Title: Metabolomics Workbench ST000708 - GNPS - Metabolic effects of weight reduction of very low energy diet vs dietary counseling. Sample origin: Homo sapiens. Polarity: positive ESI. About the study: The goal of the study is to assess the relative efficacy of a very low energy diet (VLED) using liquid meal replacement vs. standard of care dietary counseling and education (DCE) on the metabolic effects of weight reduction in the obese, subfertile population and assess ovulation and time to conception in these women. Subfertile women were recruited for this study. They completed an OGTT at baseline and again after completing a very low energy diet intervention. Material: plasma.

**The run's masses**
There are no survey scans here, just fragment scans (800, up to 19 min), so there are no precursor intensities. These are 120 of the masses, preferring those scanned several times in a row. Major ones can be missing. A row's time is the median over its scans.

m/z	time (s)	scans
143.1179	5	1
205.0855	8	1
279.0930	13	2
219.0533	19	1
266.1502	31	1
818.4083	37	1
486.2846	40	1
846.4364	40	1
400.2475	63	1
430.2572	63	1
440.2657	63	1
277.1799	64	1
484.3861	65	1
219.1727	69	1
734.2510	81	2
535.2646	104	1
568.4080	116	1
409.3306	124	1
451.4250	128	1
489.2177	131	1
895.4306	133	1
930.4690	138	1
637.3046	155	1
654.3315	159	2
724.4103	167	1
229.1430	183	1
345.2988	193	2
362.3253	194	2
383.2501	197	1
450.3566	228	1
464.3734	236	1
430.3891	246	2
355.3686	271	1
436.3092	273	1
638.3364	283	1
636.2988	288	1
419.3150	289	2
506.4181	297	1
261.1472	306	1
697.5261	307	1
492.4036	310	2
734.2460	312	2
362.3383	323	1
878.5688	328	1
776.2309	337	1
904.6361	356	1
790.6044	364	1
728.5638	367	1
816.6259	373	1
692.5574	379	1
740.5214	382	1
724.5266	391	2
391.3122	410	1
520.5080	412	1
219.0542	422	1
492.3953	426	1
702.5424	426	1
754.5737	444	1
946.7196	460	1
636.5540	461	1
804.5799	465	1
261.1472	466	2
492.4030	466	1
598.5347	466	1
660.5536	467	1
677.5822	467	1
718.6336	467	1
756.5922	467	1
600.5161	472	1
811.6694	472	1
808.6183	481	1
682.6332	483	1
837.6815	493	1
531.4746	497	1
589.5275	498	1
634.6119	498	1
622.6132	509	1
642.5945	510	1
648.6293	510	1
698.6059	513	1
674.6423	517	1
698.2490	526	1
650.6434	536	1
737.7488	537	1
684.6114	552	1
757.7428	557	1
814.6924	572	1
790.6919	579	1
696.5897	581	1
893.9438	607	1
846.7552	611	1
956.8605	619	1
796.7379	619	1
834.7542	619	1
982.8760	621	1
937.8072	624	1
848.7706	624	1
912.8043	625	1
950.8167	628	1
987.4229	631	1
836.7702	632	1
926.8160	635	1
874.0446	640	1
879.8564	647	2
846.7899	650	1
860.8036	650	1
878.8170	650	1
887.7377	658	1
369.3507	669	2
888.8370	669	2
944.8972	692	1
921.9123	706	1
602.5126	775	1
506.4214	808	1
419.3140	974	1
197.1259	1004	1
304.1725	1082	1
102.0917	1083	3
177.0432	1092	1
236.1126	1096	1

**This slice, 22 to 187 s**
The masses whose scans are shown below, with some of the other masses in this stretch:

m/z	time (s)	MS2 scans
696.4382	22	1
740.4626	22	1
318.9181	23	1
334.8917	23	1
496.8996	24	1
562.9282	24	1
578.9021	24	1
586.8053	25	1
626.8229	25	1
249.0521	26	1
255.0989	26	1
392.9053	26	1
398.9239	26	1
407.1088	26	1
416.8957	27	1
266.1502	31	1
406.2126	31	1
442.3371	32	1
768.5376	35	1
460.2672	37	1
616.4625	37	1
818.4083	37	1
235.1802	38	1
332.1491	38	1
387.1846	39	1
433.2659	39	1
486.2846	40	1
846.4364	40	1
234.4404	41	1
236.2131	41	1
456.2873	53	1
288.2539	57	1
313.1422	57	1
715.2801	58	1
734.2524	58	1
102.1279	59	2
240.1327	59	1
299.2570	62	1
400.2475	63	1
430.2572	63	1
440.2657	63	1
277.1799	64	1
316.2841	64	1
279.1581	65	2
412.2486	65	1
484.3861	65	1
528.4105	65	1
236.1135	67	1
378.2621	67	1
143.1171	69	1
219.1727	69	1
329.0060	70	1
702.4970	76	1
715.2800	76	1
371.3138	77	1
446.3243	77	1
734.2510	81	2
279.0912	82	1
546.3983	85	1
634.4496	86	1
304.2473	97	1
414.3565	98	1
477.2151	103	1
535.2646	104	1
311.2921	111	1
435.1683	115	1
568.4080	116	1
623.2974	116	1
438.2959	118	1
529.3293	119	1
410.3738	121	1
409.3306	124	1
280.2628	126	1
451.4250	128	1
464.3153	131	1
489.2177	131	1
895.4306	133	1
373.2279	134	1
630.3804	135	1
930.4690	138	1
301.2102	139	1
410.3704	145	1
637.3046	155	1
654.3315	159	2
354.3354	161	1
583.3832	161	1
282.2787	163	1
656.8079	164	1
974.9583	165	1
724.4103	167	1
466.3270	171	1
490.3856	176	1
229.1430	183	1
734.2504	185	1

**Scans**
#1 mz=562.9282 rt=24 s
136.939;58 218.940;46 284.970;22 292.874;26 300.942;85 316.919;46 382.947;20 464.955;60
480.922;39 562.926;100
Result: Reads as inorganic or metal-containing ion. Confidence 0.80.

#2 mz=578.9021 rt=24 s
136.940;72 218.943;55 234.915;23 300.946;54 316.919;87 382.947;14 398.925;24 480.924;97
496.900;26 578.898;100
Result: Reads as inorganic or metal-containing ion. Confidence 0.80.

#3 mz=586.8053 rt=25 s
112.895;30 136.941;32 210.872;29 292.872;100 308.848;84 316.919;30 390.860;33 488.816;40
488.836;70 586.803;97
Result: Reads as inorganic or metal-containing ion. Confidence 0.80.

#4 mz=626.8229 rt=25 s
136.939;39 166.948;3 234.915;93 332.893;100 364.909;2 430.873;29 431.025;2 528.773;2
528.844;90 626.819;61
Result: Reads as inorganic or metal-containing ion. Confidence 0.80.

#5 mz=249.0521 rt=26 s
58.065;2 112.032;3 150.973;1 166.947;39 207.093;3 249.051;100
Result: Reads as inorganic or metal-containing ion. Confidence 0.65.

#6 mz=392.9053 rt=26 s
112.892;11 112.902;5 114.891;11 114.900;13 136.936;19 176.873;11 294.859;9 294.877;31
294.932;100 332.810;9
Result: Reads as inorganic or metal-containing ion. Confidence 0.80.

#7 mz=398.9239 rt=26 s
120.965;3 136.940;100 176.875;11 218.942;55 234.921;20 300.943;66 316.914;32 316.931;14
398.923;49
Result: Reads as inorganic or metal-containing ion. Confidence 0.80.

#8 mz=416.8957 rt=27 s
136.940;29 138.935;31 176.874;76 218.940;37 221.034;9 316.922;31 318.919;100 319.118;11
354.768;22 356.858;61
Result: Reads as inorganic or metal-containing ion. Confidence 0.80.

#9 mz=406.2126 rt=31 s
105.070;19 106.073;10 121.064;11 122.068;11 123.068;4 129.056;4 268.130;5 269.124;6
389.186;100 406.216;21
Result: Ion formula probably C22H30NO6+. What was isolated is the M+2 isotope of that ion.

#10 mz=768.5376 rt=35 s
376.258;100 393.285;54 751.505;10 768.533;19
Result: Tentatively CC(C)(C)C(=O)Nc1cc(NC(=O)C(C)(C)C)cc(NC(=O)C(C)(C)C)c1 (C21H33N3O3, [2M+NH4]+). Confidence 0.52. Class: Benzene and substituted derivatives. Another ion of the same compound would help confirm this.
Peak assignments:
- 376.258 C21H34N3O3+
- 393.285 C21H37N4O3+
- 768.533 C42H70N7O6+ precursor

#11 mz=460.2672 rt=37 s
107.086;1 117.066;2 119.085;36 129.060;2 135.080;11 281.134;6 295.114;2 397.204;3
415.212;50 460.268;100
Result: Ion formula probably C26H38NO6+. Confidence 0.59.
Peak assignments:
- 119.085 C9H11+
- 135.080 C9H11O+
- 415.212 C24H31O6+ (loss of C2H7N)
- 460.268 C26H38NO6+ precursor

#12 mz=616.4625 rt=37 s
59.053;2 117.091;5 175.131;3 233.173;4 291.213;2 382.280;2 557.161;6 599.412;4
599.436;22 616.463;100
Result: Likely PPG (10), CC(O)COC(C)COC(C)COC(C)COC(C)COC(C)COC(C)COC(C)COC(C)COC(C)CO (C30H62O11, [M+NH4]+). Confidence 0.71. Class: Organooxygen compounds. This scan alone may not settle the call.
Possible structures for C30H62O11 [M+NH4]+ (probability):
- PPG (10), CC(O)COC(C)COC(C)COC(C)COC(C)COC(C)COC(C)COC(C)COC(C)COC(C)CO (71%)
- CC(O)COC(C)COC(C)COC(C)COC(C)COCC(C)OCC(C)OCC(C)OCC(C)OCC(C)O (4%)
- something else (25%)
Peak assignments:
- 117.091 C6H13O2+
- 233.173 C12H25O4+
- 382.280 C18H40NO7+
- 599.436 C30H63O11+ (loss of NH3)
- 616.463 C30H66NO11+ precursor

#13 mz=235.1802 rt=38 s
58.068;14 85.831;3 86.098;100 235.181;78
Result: Composition C14H23N2O+; not identified further. This scan alone may not settle the call.

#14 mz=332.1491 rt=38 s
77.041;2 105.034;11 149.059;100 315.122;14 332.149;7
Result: Likely Diethylene glycol dibenzoate, O=C(OCCOCCOC(=O)c1ccccc1)c1ccccc1 (C18H18O5, [M+NH4]+). Confidence 0.87. Class: Benzene and substituted derivatives.
Possible structures for C18H18O5 [M+NH4]+ (probability):
- Diethylene glycol dibenzoate, O=C(OCCOCCOC(=O)c1ccccc1)c1ccccc1 (87%)
- something else (13%)
Peak assignments:
- 105.034 C7H5O+ benzoyl
- 149.059 C9H9O2+
- 315.122 C18H19O5+ (loss of NH3)
- 332.149 C18H22NO5+ precursor

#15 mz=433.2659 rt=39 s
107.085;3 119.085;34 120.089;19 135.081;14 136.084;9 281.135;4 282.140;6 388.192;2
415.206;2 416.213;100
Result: Low-mass fragments fit 135.081 C9H11O+, 119.085 C9H11+.

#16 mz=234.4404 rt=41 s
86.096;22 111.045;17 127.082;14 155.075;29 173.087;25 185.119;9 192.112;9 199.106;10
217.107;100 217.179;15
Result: No annotation.

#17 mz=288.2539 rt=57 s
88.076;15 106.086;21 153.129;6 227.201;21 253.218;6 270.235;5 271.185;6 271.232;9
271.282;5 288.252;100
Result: [M+H]+ of C16H33NO3; a weak lead is Lauryl diethanolamide, CCCCCCCCCCCC(=O)N(CCO)CCO or something close to it. This scan alone may not settle the call. Confidence 0.54.
Peak assignments:
- 88.076 C4H10NO+
- 106.086 C4H12NO2+
- 227.201 C14H27O2+ (loss of C2H7NO)
- 288.252 C16H34NO3+ precursor

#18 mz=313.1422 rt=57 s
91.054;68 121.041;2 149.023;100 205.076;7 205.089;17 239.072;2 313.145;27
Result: Likely Benzyl butyl phthalate, CCCCOC(=O)c1ccccc1C(=O)OCc1ccccc1 or a close isomer (C19H20O4, [M+H]+). Confidence 0.81. Class: Benzene and substituted derivatives.
Possible structures for C19H20O4 [M+H]+ (probability):
- Benzyl butyl phthalate, CCCCOC(=O)c1ccccc1C(=O)OCc1ccccc1 (45%)
- something else (55%)
Peak assignments:
- 91.054 C7H7+
- 149.023 C8H5O3+
- 313.145 C19H21O4+ precursor

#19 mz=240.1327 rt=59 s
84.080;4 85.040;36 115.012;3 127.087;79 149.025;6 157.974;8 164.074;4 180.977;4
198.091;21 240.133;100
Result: Low-mass fragments fit 127.087 C6H11N2O+, 85.040 C3H5N2O+, 84.080 C5H10N+.

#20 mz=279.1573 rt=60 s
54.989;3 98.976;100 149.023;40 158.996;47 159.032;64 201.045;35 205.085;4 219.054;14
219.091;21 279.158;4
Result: Likely calcium adduct ion: CaC10H27N2O4+. Confidence 0.73.

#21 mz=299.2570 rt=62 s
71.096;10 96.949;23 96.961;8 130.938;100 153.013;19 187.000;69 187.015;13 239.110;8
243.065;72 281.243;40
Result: Composition C18H35O3+; not identified further. This scan alone may not settle the call. Some main peaks are unassigned, so the spectrum may be mixed.

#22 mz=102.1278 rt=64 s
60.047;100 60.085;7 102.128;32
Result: Ion formula probably C6H16N+.

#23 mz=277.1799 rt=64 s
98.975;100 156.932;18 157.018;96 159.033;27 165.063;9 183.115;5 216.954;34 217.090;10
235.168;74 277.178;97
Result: Composition C17H25O3+; not identified further. This scan alone may not settle the call. Some main peaks are unassigned, so the spectrum may be mixed.

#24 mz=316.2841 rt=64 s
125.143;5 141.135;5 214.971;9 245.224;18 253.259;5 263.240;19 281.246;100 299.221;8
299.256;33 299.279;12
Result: Tentatively FA 18:1+1O, CCCCCCCCC1OC1CCCCCCCC(=O)O (C18H34O3, [M+NH4]+). This scan alone may not settle the call. Confidence 0.54.
Possible structures for C18H34O3 [M+NH4]+ (probability):
- FA 18:1+1O, CCCCCCCCC1OC1CCCCCCCC(=O)O (54%)
- 14-(3-ethyloxiran-2-yl)tetradecanoic acid, CCC1OC1CCCCCCCCCCCCCC(=O)O (4%)
- 12-Oxooctadecanoic acid, CCCCCCC(=O)CCCCCCCCCCC(=O)O (3%)
- something else (39%)
Peak assignments:
- 281.246 C18H33O2+ (loss of H2O + NH3)

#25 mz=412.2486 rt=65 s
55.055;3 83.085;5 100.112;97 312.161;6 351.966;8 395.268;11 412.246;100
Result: Formula candidates: C25H34NO4+ 0.59. Top candidate: [M+H]+ of C25H33NO4. Assuming C25H34NO4+: assigned ions: 312.161 C19H22NO3+, 100.112 C6H14N+, 83.085 C6H11+.

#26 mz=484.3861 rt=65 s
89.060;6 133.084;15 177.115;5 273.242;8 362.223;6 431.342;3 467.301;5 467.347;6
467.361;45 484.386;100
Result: Losses from the precursor: NH3 to 467.361. Low-mass fragments fit 89.060 C4H9O2+. Formula candidates: C23H55N3O5P+ 0.81.

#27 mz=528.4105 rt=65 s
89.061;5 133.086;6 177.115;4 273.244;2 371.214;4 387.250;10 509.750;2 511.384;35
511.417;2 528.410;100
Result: [M+NH4]+ of C26H54O9; a weak lead is CCCCCCCCCCOCCOCCOCCOCCOCCOCCOCCOCCO or something close to it. This scan alone may not settle the call. Confidence 0.51.
Peak assignments:
- 133.086 C6H13O3+
- 177.115 C11H15NO+•
- 511.384 C26H55O9+ (loss of NH3)
- 528.410 C26H58NO9+ precursor

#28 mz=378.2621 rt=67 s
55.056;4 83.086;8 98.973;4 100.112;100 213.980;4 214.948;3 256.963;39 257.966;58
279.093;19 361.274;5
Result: Likely formula C22H35NO4 ([M+H]+, ion C22H36NO4+).

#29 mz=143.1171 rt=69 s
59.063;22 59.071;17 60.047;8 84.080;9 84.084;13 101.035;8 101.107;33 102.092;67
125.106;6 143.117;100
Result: Ion formula probably C7H15N2O+. The call may need more than this one scan.

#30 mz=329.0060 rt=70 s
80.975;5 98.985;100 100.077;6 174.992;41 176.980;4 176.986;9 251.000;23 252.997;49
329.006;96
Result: Ion formula probably C9H19Cl3O4P+. What was isolated is the M+2 isotope of that ion.

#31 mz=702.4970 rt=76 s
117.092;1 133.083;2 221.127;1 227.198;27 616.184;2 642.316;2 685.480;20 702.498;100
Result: Ion formula probably C34H72NO13+. This scan alone may not settle the call.

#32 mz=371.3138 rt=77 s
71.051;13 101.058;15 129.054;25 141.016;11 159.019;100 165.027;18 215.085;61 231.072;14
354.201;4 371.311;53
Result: Composition C22H43O4+; not identified further. This scan alone may not settle the call.

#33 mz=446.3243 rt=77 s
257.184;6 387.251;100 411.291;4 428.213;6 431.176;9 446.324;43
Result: Tentatively the lipid CAR 18:2 (C25H45NO4, [M+Na]+). Confidence 0.53.
Peak assignments:
- 387.251 C22H36NaO4+ (loss of C3H9N)
- 446.324 C25H45NNaO4+ precursor

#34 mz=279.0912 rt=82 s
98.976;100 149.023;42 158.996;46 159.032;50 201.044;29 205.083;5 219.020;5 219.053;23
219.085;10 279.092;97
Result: Reads as metal adduct ion. Confidence 0.56.

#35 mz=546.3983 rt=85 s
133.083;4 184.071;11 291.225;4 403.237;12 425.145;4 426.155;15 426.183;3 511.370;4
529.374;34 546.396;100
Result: No confident match or formula.

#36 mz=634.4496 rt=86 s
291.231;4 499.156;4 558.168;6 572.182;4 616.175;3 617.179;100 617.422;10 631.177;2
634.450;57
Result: Composition C33H64NO10+; not identified further. This scan alone may not settle the call. Some main peaks are unassigned, so the spectrum may be mixed.

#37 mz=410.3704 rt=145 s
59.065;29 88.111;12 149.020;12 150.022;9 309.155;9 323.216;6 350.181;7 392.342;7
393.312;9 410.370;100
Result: Low-mass fragments fit 88.111 C5H14N+.

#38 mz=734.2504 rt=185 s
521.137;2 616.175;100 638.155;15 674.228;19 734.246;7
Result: Losses from the precursor: C2H4O2 to 674.228. Formula candidates: C31H44NO19+ 0.43.

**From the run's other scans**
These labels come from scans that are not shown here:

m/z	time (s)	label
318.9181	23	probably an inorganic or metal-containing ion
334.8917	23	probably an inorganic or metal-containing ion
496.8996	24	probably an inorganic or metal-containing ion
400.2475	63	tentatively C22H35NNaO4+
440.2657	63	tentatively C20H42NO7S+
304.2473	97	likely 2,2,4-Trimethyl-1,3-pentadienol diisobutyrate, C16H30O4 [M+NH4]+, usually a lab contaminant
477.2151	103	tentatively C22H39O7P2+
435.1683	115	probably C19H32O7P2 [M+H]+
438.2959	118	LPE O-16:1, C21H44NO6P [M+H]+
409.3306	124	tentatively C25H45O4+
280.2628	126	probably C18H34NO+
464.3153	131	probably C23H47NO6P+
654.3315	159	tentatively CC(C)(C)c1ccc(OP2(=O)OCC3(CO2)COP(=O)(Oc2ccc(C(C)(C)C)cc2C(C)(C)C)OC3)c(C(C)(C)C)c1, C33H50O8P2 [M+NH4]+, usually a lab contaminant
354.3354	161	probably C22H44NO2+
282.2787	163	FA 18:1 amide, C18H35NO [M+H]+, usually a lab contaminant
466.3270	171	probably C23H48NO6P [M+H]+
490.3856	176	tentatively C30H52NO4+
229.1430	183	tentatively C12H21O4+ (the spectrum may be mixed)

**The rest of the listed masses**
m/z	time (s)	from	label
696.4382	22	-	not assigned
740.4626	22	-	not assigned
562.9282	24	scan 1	probably an inorganic or metal-containing ion
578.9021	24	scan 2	probably an inorganic or metal-containing ion
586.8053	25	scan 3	probably an inorganic or metal-containing ion
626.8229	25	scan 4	probably an inorganic or metal-containing ion
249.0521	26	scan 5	probably an inorganic or metal-containing ion
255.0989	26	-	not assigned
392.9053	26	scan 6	probably an inorganic or metal-containing ion
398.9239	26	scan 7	probably an inorganic or metal-containing ion
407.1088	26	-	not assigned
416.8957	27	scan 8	probably an inorganic or metal-containing ion
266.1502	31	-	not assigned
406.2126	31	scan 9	perhaps an isotope peak of C22H30NO6+
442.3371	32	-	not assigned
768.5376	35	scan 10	tentatively CC(C)(C)C(=O)Nc1cc(NC(=O)C(C)(C)C)cc(NC(=O)C(C)(C)C)c1, C21H33N3O3 [2M+NH4]+, usually a lab contaminant
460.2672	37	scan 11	tentatively C26H38NO6+
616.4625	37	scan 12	likely PPG (10), C30H62O11 [M+NH4]+, usually a lab contaminant
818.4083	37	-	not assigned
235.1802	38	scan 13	probably C14H23N2O+
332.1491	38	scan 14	likely Diethylene glycol dibenzoate, C18H18O5 [M+NH4]+, usually a lab contaminant
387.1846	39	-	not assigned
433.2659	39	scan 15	not assigned
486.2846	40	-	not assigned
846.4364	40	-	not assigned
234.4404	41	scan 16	not assigned
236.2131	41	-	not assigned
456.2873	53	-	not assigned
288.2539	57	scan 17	tentatively Lauryl diethanolamide or an isomer, C16H33NO3 [M+H]+, usually a lab contaminant
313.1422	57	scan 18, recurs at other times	likely Benzyl butyl phthalate or an isomer, C19H20O4 [M+H]+, usually a lab contaminant (perhaps background, or a peak's tail)
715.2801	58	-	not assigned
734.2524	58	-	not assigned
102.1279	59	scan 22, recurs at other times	tentatively C6H16N+ (perhaps background, or a peak's tail)
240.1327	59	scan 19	not assigned
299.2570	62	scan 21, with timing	probably [M+H]+ of the molecule that gives 316.2841 (tentatively FA 18:1+1O)
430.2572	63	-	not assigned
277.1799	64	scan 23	probably C17H25O3+ (the spectrum may be mixed)
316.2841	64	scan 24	tentatively FA 18:1+1O, C18H34O3 [M+NH4]+
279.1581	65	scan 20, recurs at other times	probably a calcium adduct ion (perhaps background, or a peak's tail)
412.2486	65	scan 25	not assigned
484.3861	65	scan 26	not assigned
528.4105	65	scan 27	tentatively CCCCCCCCCCOCCOCCOCCOCCOCCOCCOCCOCCO or an isomer, C26H54O9 [M+NH4]+, usually a lab contaminant
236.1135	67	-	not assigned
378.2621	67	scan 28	probably C22H35NO4 [M+H]+
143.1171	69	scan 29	tentatively C7H15N2O+
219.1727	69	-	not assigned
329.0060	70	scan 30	perhaps an isotope peak of C9H19Cl3O4P+
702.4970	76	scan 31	tentatively C34H72NO13+
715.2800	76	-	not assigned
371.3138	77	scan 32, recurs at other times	probably C22H43O4+ (perhaps background, or a peak's tail)
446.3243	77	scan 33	tentatively CAR 18:2, C25H45NO4 [M+Na]+
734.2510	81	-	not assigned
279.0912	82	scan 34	probably a metal adduct ion
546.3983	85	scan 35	not assigned
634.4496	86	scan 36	probably C33H64NO10+ (the spectrum may be mixed)
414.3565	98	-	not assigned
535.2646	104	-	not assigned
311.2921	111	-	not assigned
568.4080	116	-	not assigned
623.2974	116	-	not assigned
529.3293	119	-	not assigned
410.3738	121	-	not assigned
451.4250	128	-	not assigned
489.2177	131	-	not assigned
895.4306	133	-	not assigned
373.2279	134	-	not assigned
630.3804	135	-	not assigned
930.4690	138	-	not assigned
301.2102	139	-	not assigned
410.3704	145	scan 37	not assigned
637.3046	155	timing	probably [M+H]+ of the molecule that gives 654.3315 (C33H50O8P2), usually a lab contaminant
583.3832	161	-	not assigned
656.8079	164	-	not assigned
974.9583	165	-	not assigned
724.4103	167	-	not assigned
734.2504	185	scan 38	not assigned

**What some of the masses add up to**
- At 64 s, 2 masses probably come from one molecule, tentatively FA 18:1+1O (C18H34O3): 316.2841 [M+NH4]+ and 299.2570 [M+H]+.
- At 159 s, 2 masses probably come from one molecule, tentatively CC(C)(C)c1ccc(OP2(=O)OCC3(CO2)COP(=O)(Oc2ccc(C(C)(C)C)cc2C(C)(C)C)OC3)c(C(C)(C)C)c1 (C33H50O8P2), usually a lab contaminant: 654.3315 [M+NH4]+ and 637.3046 [M+H]+.